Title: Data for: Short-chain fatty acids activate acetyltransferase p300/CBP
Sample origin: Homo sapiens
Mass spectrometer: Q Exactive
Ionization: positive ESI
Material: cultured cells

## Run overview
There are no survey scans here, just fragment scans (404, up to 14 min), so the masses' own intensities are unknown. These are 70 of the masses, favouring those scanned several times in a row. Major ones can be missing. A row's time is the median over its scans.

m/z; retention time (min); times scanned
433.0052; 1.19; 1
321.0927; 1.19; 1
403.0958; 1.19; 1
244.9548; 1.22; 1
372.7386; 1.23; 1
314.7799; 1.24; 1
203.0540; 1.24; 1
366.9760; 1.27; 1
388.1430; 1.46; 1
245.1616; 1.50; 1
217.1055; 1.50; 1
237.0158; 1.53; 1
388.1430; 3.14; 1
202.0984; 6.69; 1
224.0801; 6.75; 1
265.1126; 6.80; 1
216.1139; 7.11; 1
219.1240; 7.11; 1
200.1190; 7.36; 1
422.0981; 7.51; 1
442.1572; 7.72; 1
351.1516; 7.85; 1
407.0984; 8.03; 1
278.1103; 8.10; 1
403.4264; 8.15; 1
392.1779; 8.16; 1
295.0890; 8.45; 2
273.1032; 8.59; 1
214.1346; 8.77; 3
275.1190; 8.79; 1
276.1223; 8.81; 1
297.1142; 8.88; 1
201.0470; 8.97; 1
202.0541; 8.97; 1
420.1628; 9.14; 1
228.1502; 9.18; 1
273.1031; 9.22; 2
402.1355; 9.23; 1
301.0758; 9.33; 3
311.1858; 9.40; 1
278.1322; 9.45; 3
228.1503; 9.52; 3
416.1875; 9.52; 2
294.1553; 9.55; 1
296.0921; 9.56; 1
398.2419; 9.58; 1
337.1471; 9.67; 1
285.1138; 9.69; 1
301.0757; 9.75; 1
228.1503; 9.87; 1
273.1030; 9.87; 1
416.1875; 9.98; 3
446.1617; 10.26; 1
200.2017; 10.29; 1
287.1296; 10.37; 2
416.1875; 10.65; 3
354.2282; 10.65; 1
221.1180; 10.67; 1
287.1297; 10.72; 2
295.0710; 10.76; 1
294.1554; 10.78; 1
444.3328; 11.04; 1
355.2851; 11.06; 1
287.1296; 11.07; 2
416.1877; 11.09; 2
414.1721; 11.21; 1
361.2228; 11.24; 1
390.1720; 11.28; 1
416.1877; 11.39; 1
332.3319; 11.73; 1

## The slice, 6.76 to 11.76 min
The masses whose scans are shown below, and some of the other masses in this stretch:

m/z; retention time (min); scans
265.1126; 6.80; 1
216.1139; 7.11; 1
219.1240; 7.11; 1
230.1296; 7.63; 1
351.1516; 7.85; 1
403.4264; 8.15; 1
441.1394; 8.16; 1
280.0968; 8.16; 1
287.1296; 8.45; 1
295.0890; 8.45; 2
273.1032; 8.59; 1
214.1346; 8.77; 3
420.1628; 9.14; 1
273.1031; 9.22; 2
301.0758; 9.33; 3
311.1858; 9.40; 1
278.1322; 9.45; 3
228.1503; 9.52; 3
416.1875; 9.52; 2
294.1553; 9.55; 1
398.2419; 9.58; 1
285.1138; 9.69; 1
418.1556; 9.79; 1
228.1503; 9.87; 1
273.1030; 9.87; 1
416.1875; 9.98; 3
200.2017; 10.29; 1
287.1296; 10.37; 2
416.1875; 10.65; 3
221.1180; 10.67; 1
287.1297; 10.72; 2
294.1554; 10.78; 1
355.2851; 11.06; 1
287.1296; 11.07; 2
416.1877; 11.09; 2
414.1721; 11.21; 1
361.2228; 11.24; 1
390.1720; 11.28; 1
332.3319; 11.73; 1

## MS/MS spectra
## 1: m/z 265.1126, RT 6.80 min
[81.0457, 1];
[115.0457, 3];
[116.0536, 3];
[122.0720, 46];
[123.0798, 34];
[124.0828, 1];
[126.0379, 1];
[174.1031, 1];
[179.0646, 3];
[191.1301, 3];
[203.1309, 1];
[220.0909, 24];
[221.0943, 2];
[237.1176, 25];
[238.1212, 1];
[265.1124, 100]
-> Composition C12H17N4OS+; not identified further. Confidence 0.93.
Annotated peaks:
- 265.1124 C12H17N4OS+ (precursor)
- 237.1176 C11H17N4S+ loss of CO
- 220.0909 C11H14N3S+ loss of CH3NO
- 191.1301 C10H15N4+ loss of C2H2OS
- 179.0646 C9H11N2S+ loss of C3H6N2O
- 123.0798 C6H9N3+•
- 122.0720 C6H8N3+
- 116.0536 C5H10NS+

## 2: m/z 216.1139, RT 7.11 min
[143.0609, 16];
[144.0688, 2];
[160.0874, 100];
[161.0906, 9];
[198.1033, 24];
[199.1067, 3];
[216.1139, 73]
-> C12H14N3O+; most likely C12H13N3O as [M+H]+. No structure assigned. Confidence 1.00. Class: Quinolines and derivatives.
Chance of each structure for C12H13N3O [M+H]+:
- CCC(=O)NNc1ccc2ccccc2n1 (in silico) (0.19)
- other (0.81)
Annotated peaks:
- 216.1139 C12H14N3O+ (precursor)
- 198.1033 C12H12N3+ loss of H2O
- 160.0874 C9H10N3+ loss of C3H4O
- 143.0609 C9H7N2+ loss of C3H7NO

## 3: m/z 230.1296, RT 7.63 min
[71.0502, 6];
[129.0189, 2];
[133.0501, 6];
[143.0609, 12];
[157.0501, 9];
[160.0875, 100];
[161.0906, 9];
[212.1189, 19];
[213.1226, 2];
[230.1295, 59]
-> C13H16N3O+; most likely C13H15N3O as [M+H]+. No structure assigned. Confidence 0.99.
Chance of each structure for C13H15N3O [M+H]+:
- CCCC(=O)NNc1ccc2ccccc2n1 (in silico) (0.09)
- CC(C)C(=O)NNc1ccc2ccccc2n1 (in silico) (0.04)
- other (0.87)
Annotated peaks:
- 230.1295 C13H16N3O+ (precursor)
- 212.1189 C13H14N3+ loss of H2O
- 160.0875 C9H10N3+ loss of C4H6O
- 143.0609 C9H7N2+ loss of C4H9NO
- 71.0502 C4H7O+

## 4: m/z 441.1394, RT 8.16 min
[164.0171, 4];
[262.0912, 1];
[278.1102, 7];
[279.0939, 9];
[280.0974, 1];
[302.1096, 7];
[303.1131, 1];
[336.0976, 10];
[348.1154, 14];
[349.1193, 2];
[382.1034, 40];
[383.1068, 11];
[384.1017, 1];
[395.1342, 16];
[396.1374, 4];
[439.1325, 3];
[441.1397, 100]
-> Mass differences fit CH2O2 to 395.1342. Tentative formulas, best first: C25H21N4O2S+ 0.47.

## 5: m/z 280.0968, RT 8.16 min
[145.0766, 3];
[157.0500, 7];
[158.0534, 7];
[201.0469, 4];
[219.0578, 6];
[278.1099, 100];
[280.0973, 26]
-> Ion formula probably C18H16OP+. What was isolated is the M+1 isotope of that ion.

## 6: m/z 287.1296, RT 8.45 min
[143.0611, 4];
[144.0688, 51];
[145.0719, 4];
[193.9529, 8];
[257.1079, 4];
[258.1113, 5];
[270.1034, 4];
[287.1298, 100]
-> Ion formula probably C18H15N4+. Confidence 0.64.
Annotated peaks:
- 287.1298 C18H15N4+ (precursor)
- 270.1034 C18H12N3+ loss of NH3
- 144.0688 C9H8N2+•
- 143.0611 C9H7N2+

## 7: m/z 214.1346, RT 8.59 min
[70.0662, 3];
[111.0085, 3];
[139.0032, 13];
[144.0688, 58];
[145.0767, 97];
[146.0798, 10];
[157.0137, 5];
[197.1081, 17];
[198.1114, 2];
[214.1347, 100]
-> C13H16N3+; most likely C13H15N3 as [M+H]+. No structure assigned. Confidence 0.99.
Annotated peaks:
- 214.1347 C13H16N3+ (precursor)
- 197.1081 C13H13N2+ loss of NH3
- 145.0767 C9H9N2+ loss of C4H7N
- 144.0688 C9H8N2+•

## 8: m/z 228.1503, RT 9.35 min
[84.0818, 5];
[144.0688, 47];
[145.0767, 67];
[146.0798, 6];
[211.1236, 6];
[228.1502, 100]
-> C14H18N3+; most likely C14H17N3 as [M+H]+. No structure assigned. Confidence 0.99.
Annotated peaks:
- 228.1502 C14H18N3+ (precursor)
- 211.1236 C14H15N2+ loss of NH3
- 145.0767 C9H9N2+ loss of C5H9N
- 144.0688 C9H8N2+•
- 84.0818 C5H10N+

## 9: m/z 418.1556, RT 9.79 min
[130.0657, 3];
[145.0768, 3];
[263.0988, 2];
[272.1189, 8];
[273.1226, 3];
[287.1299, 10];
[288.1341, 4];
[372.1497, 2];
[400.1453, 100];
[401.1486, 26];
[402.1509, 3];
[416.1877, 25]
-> Ion C17H18F2N9O2+; neutral C17H17F2N9O2, RDBE 13; structure open.
Annotated peaks:
- 400.1453 C17H16F2N9O+ loss of H2O

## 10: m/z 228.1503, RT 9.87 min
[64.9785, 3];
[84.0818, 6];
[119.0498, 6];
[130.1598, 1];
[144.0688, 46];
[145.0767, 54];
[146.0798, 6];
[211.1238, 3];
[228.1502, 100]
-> C14H18N3+; most likely C14H17N3 as [M+H]+. No structure assigned. Confidence 0.98. Class: Quinolines and derivatives.
Annotated peaks:
- 228.1502 C14H18N3+ (precursor)
- 211.1238 C14H15N2+ loss of NH3
- 145.0767 C9H9N2+ loss of C5H9N
- 144.0688 C9H8N2+•
- 84.0818 C5H10N+

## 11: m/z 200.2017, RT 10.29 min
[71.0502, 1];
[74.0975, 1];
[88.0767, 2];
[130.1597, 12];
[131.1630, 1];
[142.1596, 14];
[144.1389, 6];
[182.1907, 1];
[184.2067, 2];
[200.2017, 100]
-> C12H26NO+; most likely C12H25NO as [M+H]+. No structure assigned. Confidence 0.98.
Chance of each structure for C12H25NO [M+H]+:
- N,N-dibutylbutanamide, CCCCN(CCCC)C(=O)CCC (0.17)
- 4-(dibutylamino)butanal, CCCCN(CCCC)CCCC=O (0.07)
- other (0.76)
Annotated peaks:
- 200.2017 C12H26NO+ (precursor)
- 182.1907 C12H24N+ loss of H2O
- 144.1389 C8H18NO+ loss of C4H8
- 142.1596 C9H20N+ loss of C3H6O
- 130.1597 C8H20N+ loss of C4H6O
- 88.0767 C4H10NO+
- 74.0975 C4H12N+
- 71.0502 C4H7O+

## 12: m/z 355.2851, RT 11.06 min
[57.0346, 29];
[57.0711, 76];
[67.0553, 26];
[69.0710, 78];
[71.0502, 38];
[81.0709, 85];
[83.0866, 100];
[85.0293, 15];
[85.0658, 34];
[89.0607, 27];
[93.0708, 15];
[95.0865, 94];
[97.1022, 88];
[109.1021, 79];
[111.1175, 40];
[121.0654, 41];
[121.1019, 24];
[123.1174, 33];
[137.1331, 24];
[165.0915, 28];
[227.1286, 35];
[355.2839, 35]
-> Composition C21H39O4+; not identified further. Confidence 1.00.
Annotated peaks:
- 355.2839 C21H39O4+ (precursor)
- 227.1286 C12H19O4+
- 165.0915 C10H13O2+
- 137.1331 C10H17+
- 123.1174 C9H15+
- 121.1019 C9H13+
- 121.0654 C8H9O+
- 111.1175 C8H15+
- 109.1021 C8H13+
- 97.1022 C7H13+
- 95.0865 C7H11+
- 93.0708 C7H9+
- 85.0658 C5H9O+
- 85.0293 C4H5O2+
- 83.0866 C6H11+
- 81.0709 C6H9+
- 71.0502 C4H7O+
- 69.0710 C5H9+
- 67.0553 C5H7+
- 57.0711 C4H9+
- 57.0346 C3H5O+

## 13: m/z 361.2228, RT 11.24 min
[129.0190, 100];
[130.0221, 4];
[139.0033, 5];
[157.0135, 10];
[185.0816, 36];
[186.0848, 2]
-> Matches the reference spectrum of Tributyl citrate. Formula C18H32O7, ion [M+H]+, structure CCCCOC(=O)CC(O)(CC(=O)OCCCC)C(=O)OCCCC. (Carboxylic acids and derivatives).
Annotated peaks:
- 185.0816 C9H13O4+
- 157.0135 C6H5O5+

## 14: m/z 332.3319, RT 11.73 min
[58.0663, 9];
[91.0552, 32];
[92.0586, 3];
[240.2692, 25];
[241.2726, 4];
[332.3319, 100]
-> Benzyl-dimethyl-tetradecylammonium, CCCCCCCCCCCCCC[N+](C)(C)Cc1ccccc1 or a close isomer (C23H42N, [M]+). Confidence 0.97. Class: Benzene and substituted derivatives.
Annotated peaks:
- 332.3319 C23H42N+ (precursor)
- 240.2692 C16H34N+ loss of C7H8
- 91.0552 C7H7+
- 58.0663 C3H8N+

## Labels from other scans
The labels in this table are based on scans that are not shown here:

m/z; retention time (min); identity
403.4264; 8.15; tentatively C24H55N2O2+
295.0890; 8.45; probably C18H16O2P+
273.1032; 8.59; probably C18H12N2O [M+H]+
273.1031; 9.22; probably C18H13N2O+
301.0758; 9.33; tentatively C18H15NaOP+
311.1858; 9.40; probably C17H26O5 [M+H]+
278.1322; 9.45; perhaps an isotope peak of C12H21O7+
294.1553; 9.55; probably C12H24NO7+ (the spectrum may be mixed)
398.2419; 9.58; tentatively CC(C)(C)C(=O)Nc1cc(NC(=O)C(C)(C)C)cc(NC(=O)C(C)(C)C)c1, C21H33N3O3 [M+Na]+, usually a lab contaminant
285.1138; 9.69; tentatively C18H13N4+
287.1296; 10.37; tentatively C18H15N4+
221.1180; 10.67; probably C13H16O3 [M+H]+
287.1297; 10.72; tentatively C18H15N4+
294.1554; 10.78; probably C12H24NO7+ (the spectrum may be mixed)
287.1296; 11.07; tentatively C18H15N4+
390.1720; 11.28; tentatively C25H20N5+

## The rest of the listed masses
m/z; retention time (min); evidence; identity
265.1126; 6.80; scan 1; C12H17N4OS+
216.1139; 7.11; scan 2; probably C12H13N3O [M+H]+
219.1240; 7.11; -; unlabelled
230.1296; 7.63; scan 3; probably C13H15N3O [M+H]+
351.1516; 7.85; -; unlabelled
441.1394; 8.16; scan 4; unlabelled
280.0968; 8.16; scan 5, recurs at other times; perhaps an isotope peak of C18H16OP+ (perhaps background, or a peak's tail)
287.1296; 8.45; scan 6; tentatively C18H15N4+
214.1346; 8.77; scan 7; probably C13H15N3 [M+H]+
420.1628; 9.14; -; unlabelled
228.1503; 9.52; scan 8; probably C14H17N3 [M+H]+
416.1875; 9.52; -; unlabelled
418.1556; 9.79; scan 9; C17H18F2N9O2+
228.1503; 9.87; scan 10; probably C14H17N3 [M+H]+
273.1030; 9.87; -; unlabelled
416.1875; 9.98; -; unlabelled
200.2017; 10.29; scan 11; probably C12H25NO [M+H]+
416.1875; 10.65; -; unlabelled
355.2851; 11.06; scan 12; C21H39O4+
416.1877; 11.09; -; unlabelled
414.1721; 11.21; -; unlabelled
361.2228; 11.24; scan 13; putatively Tributyl citrate, C18H32O7 [M+H]+, usually a lab contaminant
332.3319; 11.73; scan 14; Benzyl-dimethyl-tetradecylammonium or an isomer, C23H42N [M]+, usually a lab contaminant